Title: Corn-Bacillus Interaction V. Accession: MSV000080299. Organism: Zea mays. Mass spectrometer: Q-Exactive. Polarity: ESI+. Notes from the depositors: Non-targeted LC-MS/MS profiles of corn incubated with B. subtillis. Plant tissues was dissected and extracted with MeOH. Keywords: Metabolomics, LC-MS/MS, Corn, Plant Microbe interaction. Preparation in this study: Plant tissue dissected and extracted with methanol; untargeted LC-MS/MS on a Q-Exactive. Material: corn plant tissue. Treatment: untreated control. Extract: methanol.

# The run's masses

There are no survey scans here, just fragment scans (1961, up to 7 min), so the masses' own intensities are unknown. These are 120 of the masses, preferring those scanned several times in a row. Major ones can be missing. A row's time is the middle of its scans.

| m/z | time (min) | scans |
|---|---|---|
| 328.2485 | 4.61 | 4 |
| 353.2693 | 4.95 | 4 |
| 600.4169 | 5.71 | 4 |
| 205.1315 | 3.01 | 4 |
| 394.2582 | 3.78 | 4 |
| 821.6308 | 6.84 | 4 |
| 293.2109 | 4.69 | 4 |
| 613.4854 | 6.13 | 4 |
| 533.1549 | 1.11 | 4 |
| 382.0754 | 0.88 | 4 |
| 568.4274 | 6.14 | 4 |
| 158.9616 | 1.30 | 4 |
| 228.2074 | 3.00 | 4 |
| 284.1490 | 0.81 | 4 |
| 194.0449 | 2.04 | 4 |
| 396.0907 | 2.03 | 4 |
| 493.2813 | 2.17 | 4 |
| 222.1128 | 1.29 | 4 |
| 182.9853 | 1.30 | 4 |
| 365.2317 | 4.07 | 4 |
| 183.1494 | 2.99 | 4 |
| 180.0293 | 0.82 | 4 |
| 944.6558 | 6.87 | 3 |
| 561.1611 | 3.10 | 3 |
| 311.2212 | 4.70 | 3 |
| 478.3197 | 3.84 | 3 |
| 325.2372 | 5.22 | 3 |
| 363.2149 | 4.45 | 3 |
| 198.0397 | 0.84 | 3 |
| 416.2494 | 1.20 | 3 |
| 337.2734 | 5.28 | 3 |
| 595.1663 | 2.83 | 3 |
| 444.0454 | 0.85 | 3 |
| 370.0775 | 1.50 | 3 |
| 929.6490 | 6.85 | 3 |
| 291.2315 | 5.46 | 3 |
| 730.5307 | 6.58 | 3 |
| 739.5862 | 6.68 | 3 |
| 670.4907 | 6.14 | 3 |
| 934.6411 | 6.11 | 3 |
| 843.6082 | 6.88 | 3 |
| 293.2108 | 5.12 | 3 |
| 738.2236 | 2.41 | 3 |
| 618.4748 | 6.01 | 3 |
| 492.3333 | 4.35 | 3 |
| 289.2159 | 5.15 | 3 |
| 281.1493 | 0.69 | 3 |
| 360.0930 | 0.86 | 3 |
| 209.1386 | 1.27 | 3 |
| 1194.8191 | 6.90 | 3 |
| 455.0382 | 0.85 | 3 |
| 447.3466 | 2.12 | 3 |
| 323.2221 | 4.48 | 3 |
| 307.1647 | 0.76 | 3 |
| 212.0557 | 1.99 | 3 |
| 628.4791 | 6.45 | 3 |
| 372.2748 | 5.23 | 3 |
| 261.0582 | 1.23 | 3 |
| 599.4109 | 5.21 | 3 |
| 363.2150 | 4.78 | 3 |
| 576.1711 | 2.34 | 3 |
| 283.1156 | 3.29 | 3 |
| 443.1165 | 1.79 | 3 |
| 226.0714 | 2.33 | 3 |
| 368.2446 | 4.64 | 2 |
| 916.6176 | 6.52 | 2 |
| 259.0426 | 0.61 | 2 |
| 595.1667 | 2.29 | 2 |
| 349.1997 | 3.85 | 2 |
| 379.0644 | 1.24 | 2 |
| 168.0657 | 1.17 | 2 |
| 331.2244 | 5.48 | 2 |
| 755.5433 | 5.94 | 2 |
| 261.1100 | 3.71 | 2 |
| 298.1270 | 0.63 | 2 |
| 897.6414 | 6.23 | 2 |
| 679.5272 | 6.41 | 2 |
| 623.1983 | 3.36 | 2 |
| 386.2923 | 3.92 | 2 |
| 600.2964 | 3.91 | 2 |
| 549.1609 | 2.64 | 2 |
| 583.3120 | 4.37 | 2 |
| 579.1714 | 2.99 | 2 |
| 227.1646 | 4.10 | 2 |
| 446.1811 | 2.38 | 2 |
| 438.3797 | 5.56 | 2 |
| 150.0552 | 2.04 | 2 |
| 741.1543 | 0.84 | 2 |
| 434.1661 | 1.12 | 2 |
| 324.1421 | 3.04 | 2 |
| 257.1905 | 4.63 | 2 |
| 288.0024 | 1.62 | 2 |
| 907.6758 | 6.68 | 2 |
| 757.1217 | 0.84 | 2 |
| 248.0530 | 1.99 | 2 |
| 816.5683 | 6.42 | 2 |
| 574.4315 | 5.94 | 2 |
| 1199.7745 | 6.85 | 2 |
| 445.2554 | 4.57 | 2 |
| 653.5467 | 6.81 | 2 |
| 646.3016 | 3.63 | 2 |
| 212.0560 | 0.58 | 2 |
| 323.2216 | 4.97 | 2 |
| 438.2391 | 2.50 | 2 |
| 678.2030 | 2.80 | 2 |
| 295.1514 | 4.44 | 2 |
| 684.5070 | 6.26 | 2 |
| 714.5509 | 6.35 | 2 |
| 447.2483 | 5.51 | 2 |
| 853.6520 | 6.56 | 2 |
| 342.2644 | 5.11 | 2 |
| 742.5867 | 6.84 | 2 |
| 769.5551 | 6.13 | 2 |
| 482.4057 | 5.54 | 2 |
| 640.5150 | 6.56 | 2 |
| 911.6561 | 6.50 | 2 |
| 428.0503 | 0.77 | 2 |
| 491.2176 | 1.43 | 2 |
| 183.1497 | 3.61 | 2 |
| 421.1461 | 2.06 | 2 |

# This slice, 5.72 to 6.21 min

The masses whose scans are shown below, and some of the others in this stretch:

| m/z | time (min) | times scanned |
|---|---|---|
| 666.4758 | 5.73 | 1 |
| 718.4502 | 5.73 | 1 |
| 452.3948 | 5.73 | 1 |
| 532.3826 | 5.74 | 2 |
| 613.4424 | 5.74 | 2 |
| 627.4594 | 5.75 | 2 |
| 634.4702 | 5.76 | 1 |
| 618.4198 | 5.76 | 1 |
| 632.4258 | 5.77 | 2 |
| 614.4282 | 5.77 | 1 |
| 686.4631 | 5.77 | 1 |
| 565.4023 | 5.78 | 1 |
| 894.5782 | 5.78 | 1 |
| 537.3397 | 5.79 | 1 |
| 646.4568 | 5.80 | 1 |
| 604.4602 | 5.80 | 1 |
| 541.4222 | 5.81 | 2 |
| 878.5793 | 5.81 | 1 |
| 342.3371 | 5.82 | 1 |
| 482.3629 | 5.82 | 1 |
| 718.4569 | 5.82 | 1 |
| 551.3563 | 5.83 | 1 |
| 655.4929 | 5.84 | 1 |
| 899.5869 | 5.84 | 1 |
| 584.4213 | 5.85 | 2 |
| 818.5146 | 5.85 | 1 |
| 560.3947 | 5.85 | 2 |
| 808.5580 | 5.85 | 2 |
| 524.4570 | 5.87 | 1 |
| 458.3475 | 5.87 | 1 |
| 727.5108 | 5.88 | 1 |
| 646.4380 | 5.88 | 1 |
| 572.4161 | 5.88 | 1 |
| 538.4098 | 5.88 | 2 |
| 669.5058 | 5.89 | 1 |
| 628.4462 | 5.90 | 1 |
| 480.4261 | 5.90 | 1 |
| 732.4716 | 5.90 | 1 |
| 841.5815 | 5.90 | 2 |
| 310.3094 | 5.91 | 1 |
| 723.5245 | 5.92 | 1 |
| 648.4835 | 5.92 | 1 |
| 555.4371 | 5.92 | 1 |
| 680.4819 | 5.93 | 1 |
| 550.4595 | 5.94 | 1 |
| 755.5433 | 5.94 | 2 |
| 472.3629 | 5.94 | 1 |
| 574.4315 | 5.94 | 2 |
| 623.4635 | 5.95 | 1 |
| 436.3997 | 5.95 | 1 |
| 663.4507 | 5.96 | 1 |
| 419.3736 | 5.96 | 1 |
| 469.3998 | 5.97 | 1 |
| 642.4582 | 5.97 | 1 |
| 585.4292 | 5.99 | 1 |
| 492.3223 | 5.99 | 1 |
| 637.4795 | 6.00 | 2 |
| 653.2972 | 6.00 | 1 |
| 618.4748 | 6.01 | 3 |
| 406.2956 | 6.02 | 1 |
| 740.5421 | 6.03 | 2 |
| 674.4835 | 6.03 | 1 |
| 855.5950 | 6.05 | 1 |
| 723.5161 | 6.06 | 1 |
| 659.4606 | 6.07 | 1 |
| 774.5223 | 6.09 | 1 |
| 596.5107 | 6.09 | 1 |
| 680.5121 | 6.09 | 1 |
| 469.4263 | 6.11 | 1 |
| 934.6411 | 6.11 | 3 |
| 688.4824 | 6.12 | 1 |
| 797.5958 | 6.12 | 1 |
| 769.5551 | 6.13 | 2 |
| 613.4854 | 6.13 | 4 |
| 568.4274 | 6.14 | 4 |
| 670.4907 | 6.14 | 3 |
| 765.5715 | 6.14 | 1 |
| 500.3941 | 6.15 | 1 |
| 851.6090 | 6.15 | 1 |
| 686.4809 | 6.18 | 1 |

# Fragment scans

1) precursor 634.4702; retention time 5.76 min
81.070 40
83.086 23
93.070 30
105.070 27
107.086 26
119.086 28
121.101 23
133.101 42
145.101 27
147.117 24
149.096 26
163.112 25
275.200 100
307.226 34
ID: Best ion formula, uncertain: C37H64NO7+. Confidence 0.60.
Assigned peaks: 307.226 C19H31O3+; 275.200 C18H27O2+; 163.112 C11H15O+; 149.096 C10H13O+; 147.117 C11H15+; 145.101 C11H13+; 133.101 C10H13+; 121.101 C9H13+; 119.086 C9H11+; 107.086 C8H11+; 105.070 C8H9+; 93.070 C7H9+; 83.086 C6H11+; 81.070 C6H9+

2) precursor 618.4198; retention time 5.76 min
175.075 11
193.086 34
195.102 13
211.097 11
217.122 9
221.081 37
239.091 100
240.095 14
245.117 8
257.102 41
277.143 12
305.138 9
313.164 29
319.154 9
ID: Best ion formula, uncertain: C32H60NO10+. This scan alone may not settle the call. Confidence 0.74.
Assigned peaks: 319.154 C18H23O5+; 313.164 C16H25O6+; 305.138 C17H21O5+; 277.143 C16H21O4+; 257.102 C12H17O6+; 245.117 C15H17O3+; 239.091 C12H15O5+; 221.081 C12H13O4+; 217.122 C14H17O2+; 211.097 C11H15O4+; 195.102 C11H15O3+; 193.086 C11H13O3+; 175.075 C11H11O2+

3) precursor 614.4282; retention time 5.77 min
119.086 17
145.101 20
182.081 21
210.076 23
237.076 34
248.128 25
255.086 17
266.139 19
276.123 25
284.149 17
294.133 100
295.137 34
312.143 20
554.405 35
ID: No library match. Ranked ion formulas (unconfirmed): C33H60NO9+ 0.28. Losses from the precursor: C2H4O2 to 554.405. By mass alone: 145.101 C11H13+, 119.086 C9H11+.

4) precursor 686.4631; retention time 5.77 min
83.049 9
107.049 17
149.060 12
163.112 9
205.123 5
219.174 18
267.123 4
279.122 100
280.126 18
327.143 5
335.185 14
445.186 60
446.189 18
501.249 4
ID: Ion C40H64NO8+, likely [M+NH4]+ of C40H60O8; structure open. Confidence 0.94. Class: Benzene and substituted derivatives.
Assigned peaks: 501.249 C28H37O8+ (C12H27N lost); 445.186 C24H29O8+; 335.185 C19H27O5+; 327.143 C16H23O7+; 279.122 C15H19O5+; 219.174 C15H23O+; 205.123 C13H17O2+; 163.112 C11H15O+; 149.060 C9H9O2+; 107.049 C7H7O+; 83.049 C5H7O+
Candidates for C40H60O8 [M+NH4]+, with the chance of each: 0.19 CC(C)(C)c1cc(CCC(=O)OCC2(COC(=O)CCc3cc(C(C)(C)C)c(O)c(C(C)(C)C)c3)COCOC2)cc(C(C)(C)C)c1O (in silico); 0.05 CC(COC=O)(COC(=O)CCc1cc(C(C)(C)C)c(O)c(C(C)(C)C)c1)COC(=O)CCc1cc(C(C)(C)C)c(O)c(C(C)(C)C)c1; 0.76 none of these

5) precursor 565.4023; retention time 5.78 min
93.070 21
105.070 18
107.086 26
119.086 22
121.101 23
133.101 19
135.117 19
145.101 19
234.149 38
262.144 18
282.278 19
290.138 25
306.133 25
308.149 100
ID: Best ion formula, uncertain: C40H53O2+. This scan alone may not settle the call. Much of the strong signal is not assigned to this ion.

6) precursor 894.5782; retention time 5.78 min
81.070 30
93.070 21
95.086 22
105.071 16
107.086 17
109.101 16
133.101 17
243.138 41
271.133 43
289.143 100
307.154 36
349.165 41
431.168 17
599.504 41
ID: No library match. No confident formula. By mass alone: 133.101 C10H13+, 109.101 C8H13+, 107.086 C8H11+, 95.086 C7H11+, 93.070 C7H9+, 81.070 C6H9+.

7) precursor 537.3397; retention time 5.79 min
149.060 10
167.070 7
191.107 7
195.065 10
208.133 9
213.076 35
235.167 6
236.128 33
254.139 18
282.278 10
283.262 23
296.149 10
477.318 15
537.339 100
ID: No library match. No confident formula. Losses from the precursor: C2H4O2 to 477.318.

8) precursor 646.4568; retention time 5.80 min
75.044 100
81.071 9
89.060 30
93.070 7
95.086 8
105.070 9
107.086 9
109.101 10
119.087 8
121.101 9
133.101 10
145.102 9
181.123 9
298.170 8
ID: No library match. No confident formula. By mass alone: 145.102 C11H13+, 133.101 C10H13+, 121.101 C9H13+, 109.101 C8H13+, 107.086 C8H11+, 105.070 C8H9+, 95.086 C7H11+, 93.070 C7H9+, 89.060 C4H9O2+, 81.071 C6H9+, 75.044 C3H7O2+.

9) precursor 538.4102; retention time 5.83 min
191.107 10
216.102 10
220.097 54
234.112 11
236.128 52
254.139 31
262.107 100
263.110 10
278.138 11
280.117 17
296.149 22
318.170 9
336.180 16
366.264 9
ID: Ion formula C31H56NO6+; adduct and structure open. This scan alone may not settle the call. Confidence 0.91.
Assigned peaks: 366.264 C21H36NO4+ (C10H20O2 lost); 296.149 C15H22NO5+; 280.117 C14H18NO5+; 278.138 C15H20NO4+; 262.107 C14H16NO4+; 254.139 C13H20NO4+; 236.128 C13H18NO3+; 234.112 C13H16NO3+; 220.097 C12H14NO3+; 216.102 C13H14NO2+; 191.107 C12H15O2+

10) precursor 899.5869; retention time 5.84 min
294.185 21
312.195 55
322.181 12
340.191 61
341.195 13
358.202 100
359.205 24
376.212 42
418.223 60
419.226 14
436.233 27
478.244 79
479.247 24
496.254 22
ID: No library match. No confident formula.

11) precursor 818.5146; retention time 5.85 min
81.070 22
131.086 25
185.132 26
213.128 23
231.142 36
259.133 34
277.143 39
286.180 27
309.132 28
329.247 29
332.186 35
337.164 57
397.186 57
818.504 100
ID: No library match. No confident formula. By mass alone: 131.086 C10H11+, 81.070 C6H9+.

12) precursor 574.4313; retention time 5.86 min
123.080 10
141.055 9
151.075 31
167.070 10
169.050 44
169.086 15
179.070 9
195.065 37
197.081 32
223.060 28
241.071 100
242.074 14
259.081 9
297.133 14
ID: Ion C31H60NO8+, likely [M+NH4]+ of C31H56O8; structure open. Confidence 0.91.
Assigned peaks: 297.133 C15H21O6+; 259.081 C11H15O7+; 241.071 C11H13O6+; 223.060 C11H11O5+; 197.081 C10H13O4+; 195.065 C10H11O4+; 179.070 C10H11O3+; 169.086 C9H13O3+; 169.050 C8H9O4+; 167.070 C9H11O3+; 151.075 C9H11O2+; 141.055 C7H9O3+; 123.080 C8H11O+

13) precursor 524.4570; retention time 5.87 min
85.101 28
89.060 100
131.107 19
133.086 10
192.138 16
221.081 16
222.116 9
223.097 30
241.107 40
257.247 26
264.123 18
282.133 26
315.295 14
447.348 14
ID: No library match. No confident formula. By mass alone: 89.060 C4H9O2+, 85.101 C6H13+.

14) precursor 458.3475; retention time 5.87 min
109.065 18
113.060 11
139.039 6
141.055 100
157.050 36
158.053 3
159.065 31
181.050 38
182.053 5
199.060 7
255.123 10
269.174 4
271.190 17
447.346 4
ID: Ion formula C25H48NO6+; adduct and structure open. Confidence 0.94.
Assigned peaks: 271.190 C15H27O4+ (C10H21NO2 lost); 199.060 C9H11O5+; 181.050 C9H9O4+; 159.065 C7H11O4+; 157.050 C7H9O4+; 141.055 C7H9O3+; 139.039 C7H7O3+; 113.060 C6H9O2+; 109.065 C7H9O+

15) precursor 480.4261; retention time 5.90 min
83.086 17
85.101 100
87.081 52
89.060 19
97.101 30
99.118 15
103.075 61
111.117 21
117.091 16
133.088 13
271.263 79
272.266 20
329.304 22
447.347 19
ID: Ion C26H58NO6+, likely [M+NH4]+ of C26H54O6; structure open. Confidence 0.86. Class: Organooxygen compounds.
Assigned peaks: 117.091 C6H13O2+; 111.117 C8H15+; 103.075 C5H11O2+; 99.118 C7H15+; 97.101 C7H13+; 87.081 C5H11O+; 85.101 C6H13+; 83.086 C6H11+
Candidates for C26H54O6 [M+NH4]+, with the chance of each: 0.10 CCCCCCCCCCCCOCCOCC(C)OCC(C)OCC(C)OCC(C)O (in silico); 0.90 none of these

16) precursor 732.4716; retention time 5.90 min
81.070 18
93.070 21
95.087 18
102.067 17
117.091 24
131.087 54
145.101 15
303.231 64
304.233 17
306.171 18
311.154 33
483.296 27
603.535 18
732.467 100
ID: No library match. No confident formula. By mass alone: 145.101 C11H13+, 95.087 C7H11+, 93.070 C7H9+, 81.070 C6H9+.

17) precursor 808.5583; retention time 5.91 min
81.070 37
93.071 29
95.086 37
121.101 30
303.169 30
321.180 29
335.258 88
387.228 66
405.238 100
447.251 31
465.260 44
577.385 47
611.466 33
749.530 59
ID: Best ion formula, uncertain: C45H78NO11+. Confidence 0.68.
Assigned peaks: 611.466 C39H63O5+ (C6H15NO6 lost); 387.228 C19H33NO7+•; 335.258 C21H35O3+; 121.101 C9H13+; 95.086 C7H11+; 93.071 C7H9+; 81.070 C6H9+

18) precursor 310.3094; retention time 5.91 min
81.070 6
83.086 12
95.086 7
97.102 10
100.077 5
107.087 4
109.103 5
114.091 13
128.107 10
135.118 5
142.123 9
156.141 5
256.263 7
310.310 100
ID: Ion C20H40NO+, likely [M+H]+ of C20H39NO; structure open. Confidence 0.79.
Assigned peaks: 310.310 C20H40NO+ precursor; 256.263 C16H34NO+ (C4H6 lost); 142.123 C8H16NO+ (C12H24 lost); 128.107 C7H14NO+ (C13H26 lost); 114.091 C6H12NO+ (C14H28 lost); 100.077 C5H10NO+; 97.102 C7H13+; 95.086 C7H11+; 83.086 C6H11+; 81.070 C6H9+

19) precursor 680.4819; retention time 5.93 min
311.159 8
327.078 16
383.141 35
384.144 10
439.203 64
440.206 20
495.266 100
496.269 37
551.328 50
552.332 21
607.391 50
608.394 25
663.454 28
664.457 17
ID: [M+NH4]+ of C42H63O4P, probably Tris(2,4-di-tert-butylphenyl)phosphate, CC(C)(C)c1ccc(OP(=O)(Oc2ccc(C(C)(C)C)cc2C(C)(C)C)Oc2ccc(C(C)(C)C)cc2C(C)(C)C)c(C(C)(C)C)c1. Confidence 0.84. Class: Organic phosphoric acids and derivatives.
Assigned peaks: 663.454 C42H64O4P+ (NH3 lost); 607.391 C38H56O4P+ (C4H11N lost); 551.328 C34H48O4P+ (C8H19N lost); 495.266 C30H40O4P+ (C12H27N lost); 439.203 C26H32O4P+; 383.141 C22H24O4P+; 327.078 C18H16O4P+
Candidates for C42H63O4P [M+NH4]+, with the chance of each: 0.84 Tris(2,4-di-tert-butylphenyl)phosphate, CC(C)(C)c1ccc(OP(=O)(Oc2ccc(C(C)(C)C)cc2C(C)(C)C)Oc2ccc(C(C)(C)C)cc2C(C)(C)C)c(C(C)(C)C)c1; 0.16 none of these

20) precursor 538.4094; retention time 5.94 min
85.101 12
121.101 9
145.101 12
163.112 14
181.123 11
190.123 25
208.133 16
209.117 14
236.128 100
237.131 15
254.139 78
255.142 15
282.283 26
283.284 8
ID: Best ion formula, uncertain: C31H56NO6+. This scan alone may not settle the call. Confidence 0.82.
Assigned peaks: 254.139 C13H20NO4+; 236.128 C13H18NO3+; 209.117 C12H17O3+; 208.133 C12H18NO2+; 190.123 C12H16NO+; 181.123 C11H17O2+; 163.112 C11H15O+; 145.101 C11H13+; 121.101 C9H13+; 85.101 C6H13+

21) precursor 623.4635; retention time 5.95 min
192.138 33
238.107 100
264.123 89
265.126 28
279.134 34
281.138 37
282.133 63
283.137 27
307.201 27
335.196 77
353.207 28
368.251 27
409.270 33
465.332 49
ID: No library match. No confident formula.

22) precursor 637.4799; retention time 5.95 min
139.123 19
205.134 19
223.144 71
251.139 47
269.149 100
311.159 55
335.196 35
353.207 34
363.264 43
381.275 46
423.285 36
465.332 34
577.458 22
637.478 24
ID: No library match. Ranked ion formulas (unconfirmed): C36H65N2O7+ 0.19. Losses from the precursor: C2H4O2 to 577.458. By mass alone: 139.123 C8H15N2+.

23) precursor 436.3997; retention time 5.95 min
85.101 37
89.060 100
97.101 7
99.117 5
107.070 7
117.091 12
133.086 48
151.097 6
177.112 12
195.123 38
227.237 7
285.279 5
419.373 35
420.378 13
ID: Likely 2-[2-[2-(2-hexadecoxyethoxy)ethoxy]ethoxy]ethanol, CCCCCCCCCCCCCCCCOCCOCCOCCOCCO or a close isomer (C24H50O5, [M+NH4]+). Confidence 0.71.
Assigned peaks: 419.373 C24H51O5+ (NH3 lost); 227.237 C15H31O+; 195.123 C8H19O5+; 151.097 C6H15O4+; 117.091 C6H13O2+; 107.070 C4H11O3+; 99.117 C7H15+; 97.101 C7H13+; 85.101 C6H13+

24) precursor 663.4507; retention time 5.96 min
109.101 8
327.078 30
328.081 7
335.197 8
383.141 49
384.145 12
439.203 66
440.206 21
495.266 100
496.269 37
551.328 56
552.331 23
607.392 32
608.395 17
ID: Comes out with scan 19, and the two masses fit one molecule, C42H63O4P, as [M+NH4]+ there and [M+H]+ here. Putatively Tris(2,4-di-tert-butylphenyl)phosphate (C42H63O4P, [M+H]+): c1cc(OP(=O)(Oc2ccc(C(C)(C)C)cc2C(C)(C)C)Oc2ccc(C(C)(C)C)cc2C(C)(C)C)c(C(C)(C)C)cc1C(C)(C)C.
Assigned peaks: 607.392 C38H56O4P+ (C4H8 lost); 551.328 C34H48O4P+ (C8H16 lost); 495.266 C30H40O4P+ (C12H24 lost); 439.203 C26H32O4P+; 383.141 C22H24O4P+; 327.078 C18H16O4P+

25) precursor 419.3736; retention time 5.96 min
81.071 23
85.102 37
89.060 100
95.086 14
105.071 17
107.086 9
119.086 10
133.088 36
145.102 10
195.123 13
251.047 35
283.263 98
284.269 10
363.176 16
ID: Comes out with scan 23, and the two masses fit one molecule, C24H50O5, as [M+NH4]+ there and [M+H]+ here. That would make the ion C24H51O5+.
Assigned peaks: 195.123 C8H19O5+; 119.086 C9H11+; 107.086 C8H11+; 105.071 C8H9+; 95.086 C7H11+; 85.102 C6H13+; 81.071 C6H9+

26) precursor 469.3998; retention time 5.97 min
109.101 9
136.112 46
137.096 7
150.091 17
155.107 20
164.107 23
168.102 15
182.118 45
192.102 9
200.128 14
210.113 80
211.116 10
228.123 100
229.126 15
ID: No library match. Ranked ion formulas (unconfirmed): C27H53N2O4+ 0.43. By mass alone: 136.112 C9H14N+, 109.101 C8H13+.

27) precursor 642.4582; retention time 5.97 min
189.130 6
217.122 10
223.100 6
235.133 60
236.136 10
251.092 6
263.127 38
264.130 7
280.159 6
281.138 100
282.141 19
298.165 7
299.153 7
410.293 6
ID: Best ion formula, uncertain: C35H64NO9+. Another ion of the same compound would help confirm this. Confidence 0.61.
Assigned peaks: 410.293 C23H40NO5+; 298.165 C15H24NO5+; 281.138 C15H21O5+; 263.127 C15H19O4+; 251.092 C13H15O5+; 235.133 C14H19O3+; 217.122 C14H17O2+

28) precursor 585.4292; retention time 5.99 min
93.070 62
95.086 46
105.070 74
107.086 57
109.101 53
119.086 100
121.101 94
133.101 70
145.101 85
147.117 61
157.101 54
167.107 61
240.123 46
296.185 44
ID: Formula C40H56O3, ion [M+H]+. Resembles Antheraxanthin (CC(C=CC=C(C)C=CC1=C(C)CC(O)CC1(C)C)=CC=CC=C(C)C=CC=C(C)C=CC12OC1(C)CC(O)CC2(C)C) but not peak for peak; possibly an isomer. (Prenol lipids).
Assigned peaks: 157.101 C12H13+; 147.117 C11H15+; 145.101 C11H13+; 133.101 C10H13+; 121.101 C9H13+; 119.086 C9H11+; 109.101 C8H13+; 107.086 C8H11+; 105.070 C8H9+; 95.086 C7H11+; 93.070 C7H9+

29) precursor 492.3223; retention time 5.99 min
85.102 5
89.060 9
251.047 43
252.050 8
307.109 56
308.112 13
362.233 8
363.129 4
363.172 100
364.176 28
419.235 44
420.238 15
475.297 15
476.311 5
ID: [M+NH4]+ of C28H43O4P; best candidate, uncertain: bis(2,4-ditert-butylphenyl) hydrogen phosphate, CC(C)(C)c1ccc(OP(=O)(O)Oc2ccc(C(C)(C)C)cc2C(C)(C)C)c(C(C)(C)C)c1. Confidence 0.63. Class: Organic phosphoric acids and derivatives.
Assigned peaks: 475.297 C28H44O4P+ (NH3 lost); 419.235 C24H36O4P+ (C4H11N lost); 363.172 C20H28O4P+ (C8H19N lost); 307.109 C16H20O4P+ (C12H27N lost); 251.047 C12H12O4P+; 85.102 C6H13+
Candidates for C28H43O4P [M+NH4]+, with the chance of each: 0.63 bis(2,4-ditert-butylphenyl) hydrogen phosphate, CC(C)(C)c1ccc(OP(=O)(O)Oc2ccc(C(C)(C)C)cc2C(C)(C)C)c(C(C)(C)C)c1; 0.04 bis(2,6-ditert-butylphenyl) hydrogen phosphate, CC(C)(C)c1cccc(C(C)(C)C)c1OP(=O)(O)Oc1c(C(C)(C)C)cccc1C(C)(C)C; 0.03 bis(3,5-ditert-butylphenyl) hydrogen phosphate, CC(C)(C)c1cc(OP(=O)(O)Oc2cc(C(C)(C)C)cc(C(C)(C)C)c2)cc(C(C)(C)C)c1; 0.30 none of these

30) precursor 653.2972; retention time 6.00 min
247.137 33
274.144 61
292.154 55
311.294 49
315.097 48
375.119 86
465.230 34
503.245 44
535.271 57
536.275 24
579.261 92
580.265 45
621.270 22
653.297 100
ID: Best ion formula, uncertain: C37H41N4O7+. Confidence 0.72.
Assigned peaks: 653.297 C37H41N4O7+ precursor; 621.270 C36H37N4O6+ (CH4O lost); 579.261 C34H35N4O5+ (C3H6O2 lost); 375.119 C18H19N2O7+; 315.097 C16H15N2O5+; 292.154 C16H22NO4+; 274.144 C16H20NO3+; 247.137 C18H17N+•

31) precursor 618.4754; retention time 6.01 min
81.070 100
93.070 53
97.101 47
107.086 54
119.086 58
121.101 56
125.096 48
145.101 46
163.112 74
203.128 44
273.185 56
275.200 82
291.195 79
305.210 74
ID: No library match. Ranked ion formulas (unconfirmed): C37H64NO6+ 0.27; C34H68NO6S+ 0.09. By mass alone: 145.101 C11H13+, 121.101 C9H13+, 119.086 C9H11+, 107.086 C8H11+, 97.101 C7H13+, 93.070 C7H9+, 81.070 C6H9+.

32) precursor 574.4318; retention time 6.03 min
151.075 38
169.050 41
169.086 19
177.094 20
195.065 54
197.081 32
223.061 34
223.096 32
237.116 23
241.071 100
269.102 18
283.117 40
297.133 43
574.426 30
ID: Ion formula C31H60NO8+; adduct and structure open. This scan alone may not settle the call. Confidence 0.93.
Assigned peaks: 574.426 C31H60NO8+ precursor; 297.133 C15H21O6+; 283.117 C14H19O6+; 269.102 C13H17O6+; 241.071 C11H13O6+; 237.116 C16H15NO+•; 223.096 C12H15O4+; 223.061 C11H11O5+; 197.081 C10H13O4+; 195.065 C10H11O4+; 169.086 C9H13O3+; 169.050 C8H9O4+; 151.075 C9H11O2+

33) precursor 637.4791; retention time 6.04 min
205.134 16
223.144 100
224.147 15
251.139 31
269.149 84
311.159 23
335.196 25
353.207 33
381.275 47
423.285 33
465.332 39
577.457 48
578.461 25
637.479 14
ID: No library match. No confident formula. Losses from the precursor: C2H4O2 to 577.457.

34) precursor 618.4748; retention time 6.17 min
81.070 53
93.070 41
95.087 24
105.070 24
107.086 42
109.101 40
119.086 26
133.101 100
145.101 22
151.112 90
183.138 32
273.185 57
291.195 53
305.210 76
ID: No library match. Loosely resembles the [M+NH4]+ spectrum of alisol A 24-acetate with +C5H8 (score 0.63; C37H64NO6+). Ranked ion formulas (unconfirmed): C37H64NO6+ 0.37. By mass alone: 145.101 C11H13+, 133.101 C10H13+, 119.086 C9H11+, 109.101 C8H13+, 107.086 C8H11+, 105.070 C8H9+, 95.087 C7H11+, 93.070 C7H9+, 81.070 C6H9+.

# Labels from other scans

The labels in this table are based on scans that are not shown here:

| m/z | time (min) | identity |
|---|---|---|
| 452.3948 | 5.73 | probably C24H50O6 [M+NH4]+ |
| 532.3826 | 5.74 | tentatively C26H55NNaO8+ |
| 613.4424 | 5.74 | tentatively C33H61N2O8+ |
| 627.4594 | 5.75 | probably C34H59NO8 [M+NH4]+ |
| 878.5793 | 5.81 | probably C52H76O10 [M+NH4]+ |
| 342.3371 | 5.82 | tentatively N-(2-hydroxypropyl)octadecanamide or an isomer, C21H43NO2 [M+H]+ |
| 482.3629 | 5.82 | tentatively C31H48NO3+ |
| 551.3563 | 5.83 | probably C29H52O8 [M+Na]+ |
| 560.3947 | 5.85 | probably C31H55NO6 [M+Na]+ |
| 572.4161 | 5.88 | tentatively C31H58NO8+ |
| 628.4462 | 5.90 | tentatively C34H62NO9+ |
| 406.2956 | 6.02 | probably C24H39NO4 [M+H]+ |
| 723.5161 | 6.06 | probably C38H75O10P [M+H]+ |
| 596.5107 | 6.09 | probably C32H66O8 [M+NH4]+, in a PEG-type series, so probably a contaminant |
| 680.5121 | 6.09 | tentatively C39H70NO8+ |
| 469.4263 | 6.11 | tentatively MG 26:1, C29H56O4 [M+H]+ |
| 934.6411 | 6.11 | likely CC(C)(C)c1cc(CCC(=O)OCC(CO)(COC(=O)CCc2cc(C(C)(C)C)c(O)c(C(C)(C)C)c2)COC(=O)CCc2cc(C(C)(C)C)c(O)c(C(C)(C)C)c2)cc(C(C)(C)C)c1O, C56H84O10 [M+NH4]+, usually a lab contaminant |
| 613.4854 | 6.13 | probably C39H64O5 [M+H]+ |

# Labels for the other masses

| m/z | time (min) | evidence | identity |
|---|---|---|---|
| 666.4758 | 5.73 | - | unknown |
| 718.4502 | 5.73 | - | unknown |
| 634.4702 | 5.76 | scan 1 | tentatively C37H64NO7+ |
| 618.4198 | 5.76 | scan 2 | tentatively C32H60NO10+ |
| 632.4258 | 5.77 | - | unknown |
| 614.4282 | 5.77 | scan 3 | unknown |
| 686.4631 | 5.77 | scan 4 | probably C40H60O8 [M+NH4]+ |
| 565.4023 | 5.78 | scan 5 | tentatively C40H53O2+ (the spectrum may be mixed) |
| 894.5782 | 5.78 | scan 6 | unknown |
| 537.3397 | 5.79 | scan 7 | unknown |
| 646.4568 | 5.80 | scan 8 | unknown |
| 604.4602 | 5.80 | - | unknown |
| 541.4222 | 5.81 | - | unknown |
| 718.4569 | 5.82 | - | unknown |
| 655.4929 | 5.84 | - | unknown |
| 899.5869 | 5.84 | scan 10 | unknown |
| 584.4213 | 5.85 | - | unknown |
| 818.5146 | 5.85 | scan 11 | unknown |
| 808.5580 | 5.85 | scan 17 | tentatively C45H78NO11+ |
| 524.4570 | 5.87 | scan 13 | unknown |
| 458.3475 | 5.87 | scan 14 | C25H48NO6+ |
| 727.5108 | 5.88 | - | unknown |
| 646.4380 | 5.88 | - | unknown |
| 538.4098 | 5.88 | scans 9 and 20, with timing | probably [M+H]+ of the molecule that gives 560.3947 (C31H55NO6) |
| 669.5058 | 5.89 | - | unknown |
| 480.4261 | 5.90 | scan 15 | probably C26H54O6 [M+NH4]+ |
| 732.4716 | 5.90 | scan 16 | unknown |
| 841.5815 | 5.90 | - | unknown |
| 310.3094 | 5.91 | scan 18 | probably C20H39NO [M+H]+ |
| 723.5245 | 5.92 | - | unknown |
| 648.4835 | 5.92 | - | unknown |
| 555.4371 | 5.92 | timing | probably [M+NH4]+ of the molecule that gives 560.3947 (C31H55NO6) |
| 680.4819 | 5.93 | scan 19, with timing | probably [M+NH4]+ of the molecule that gives 663.4507 (putatively Tris(2,4-di-tert-butylphenyl)phosphate), usually a lab contaminant |
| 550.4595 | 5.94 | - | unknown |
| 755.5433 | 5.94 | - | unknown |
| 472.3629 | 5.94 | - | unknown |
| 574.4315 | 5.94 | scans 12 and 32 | probably C31H56O8 [M+NH4]+ |
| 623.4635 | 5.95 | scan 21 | unknown |
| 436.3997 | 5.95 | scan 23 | likely 2-[2-[2-(2-hexadecoxyethoxy)ethoxy]ethoxy]ethanol or an isomer, C24H50O5 [M+NH4]+, usually a lab contaminant |
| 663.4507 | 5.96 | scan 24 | putatively Tris(2,4-di-tert-butylphenyl)phosphate, C42H63O4P [M+H]+, usually a lab contaminant |
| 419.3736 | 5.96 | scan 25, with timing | probably [M+H]+ of the molecule that gives 436.3997 (C24H50O5), usually a lab contaminant |
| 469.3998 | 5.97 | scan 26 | unknown |
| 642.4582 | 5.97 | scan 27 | tentatively C35H64NO9+ |
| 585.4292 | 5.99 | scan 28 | tentatively Antheraxanthin or an isomer, C40H56O3 [M+H]+ |
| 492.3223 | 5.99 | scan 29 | tentatively bis(2,4-ditert-butylphenyl) hydrogen phosphate, C28H43O4P [M+NH4]+, usually a lab contaminant |
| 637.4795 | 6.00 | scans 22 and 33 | unknown |
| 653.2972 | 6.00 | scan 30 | tentatively C37H41N4O7+ |
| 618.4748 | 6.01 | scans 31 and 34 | unknown |
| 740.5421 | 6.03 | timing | probably [M+NH4]+ of the molecule that gives 723.5161 (C38H75O10P) |
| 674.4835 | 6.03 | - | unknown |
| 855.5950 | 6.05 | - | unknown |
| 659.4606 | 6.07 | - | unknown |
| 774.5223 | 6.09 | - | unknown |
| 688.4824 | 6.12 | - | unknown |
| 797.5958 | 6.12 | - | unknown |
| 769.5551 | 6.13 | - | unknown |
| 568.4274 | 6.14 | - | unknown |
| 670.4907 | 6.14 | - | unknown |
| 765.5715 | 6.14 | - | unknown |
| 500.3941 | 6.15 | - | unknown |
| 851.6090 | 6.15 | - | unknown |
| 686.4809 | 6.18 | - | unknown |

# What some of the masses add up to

- At 5.85 min, 3 masses probably come from one molecule, C31H55NO6: 560.3947 [M+Na]+, 538.4098 [M+H]+ and 555.4371 [M+NH4]+.
- At 5.95 min, 2 masses probably come from one molecule, likely 2-[2-[2-(2-hexadecoxyethoxy)ethoxy]ethoxy]ethanol or an isomer (C24H50O5), usually a lab contaminant: 436.3997 [M+NH4]+ and 419.3736 [M+H]+.
- At 5.96 min, 2 masses probably come from one molecule, putatively Tris(2,4-di-tert-butylphenyl)phosphate (C42H63O4P), usually a lab contaminant: 663.4507 [M+H]+ and 680.4819 [M+NH4]+.
- At 6.06 min, 2 masses probably come from one molecule, C38H75O10P: 723.5161 [M+H]+ and 740.5421 [M+NH4]+.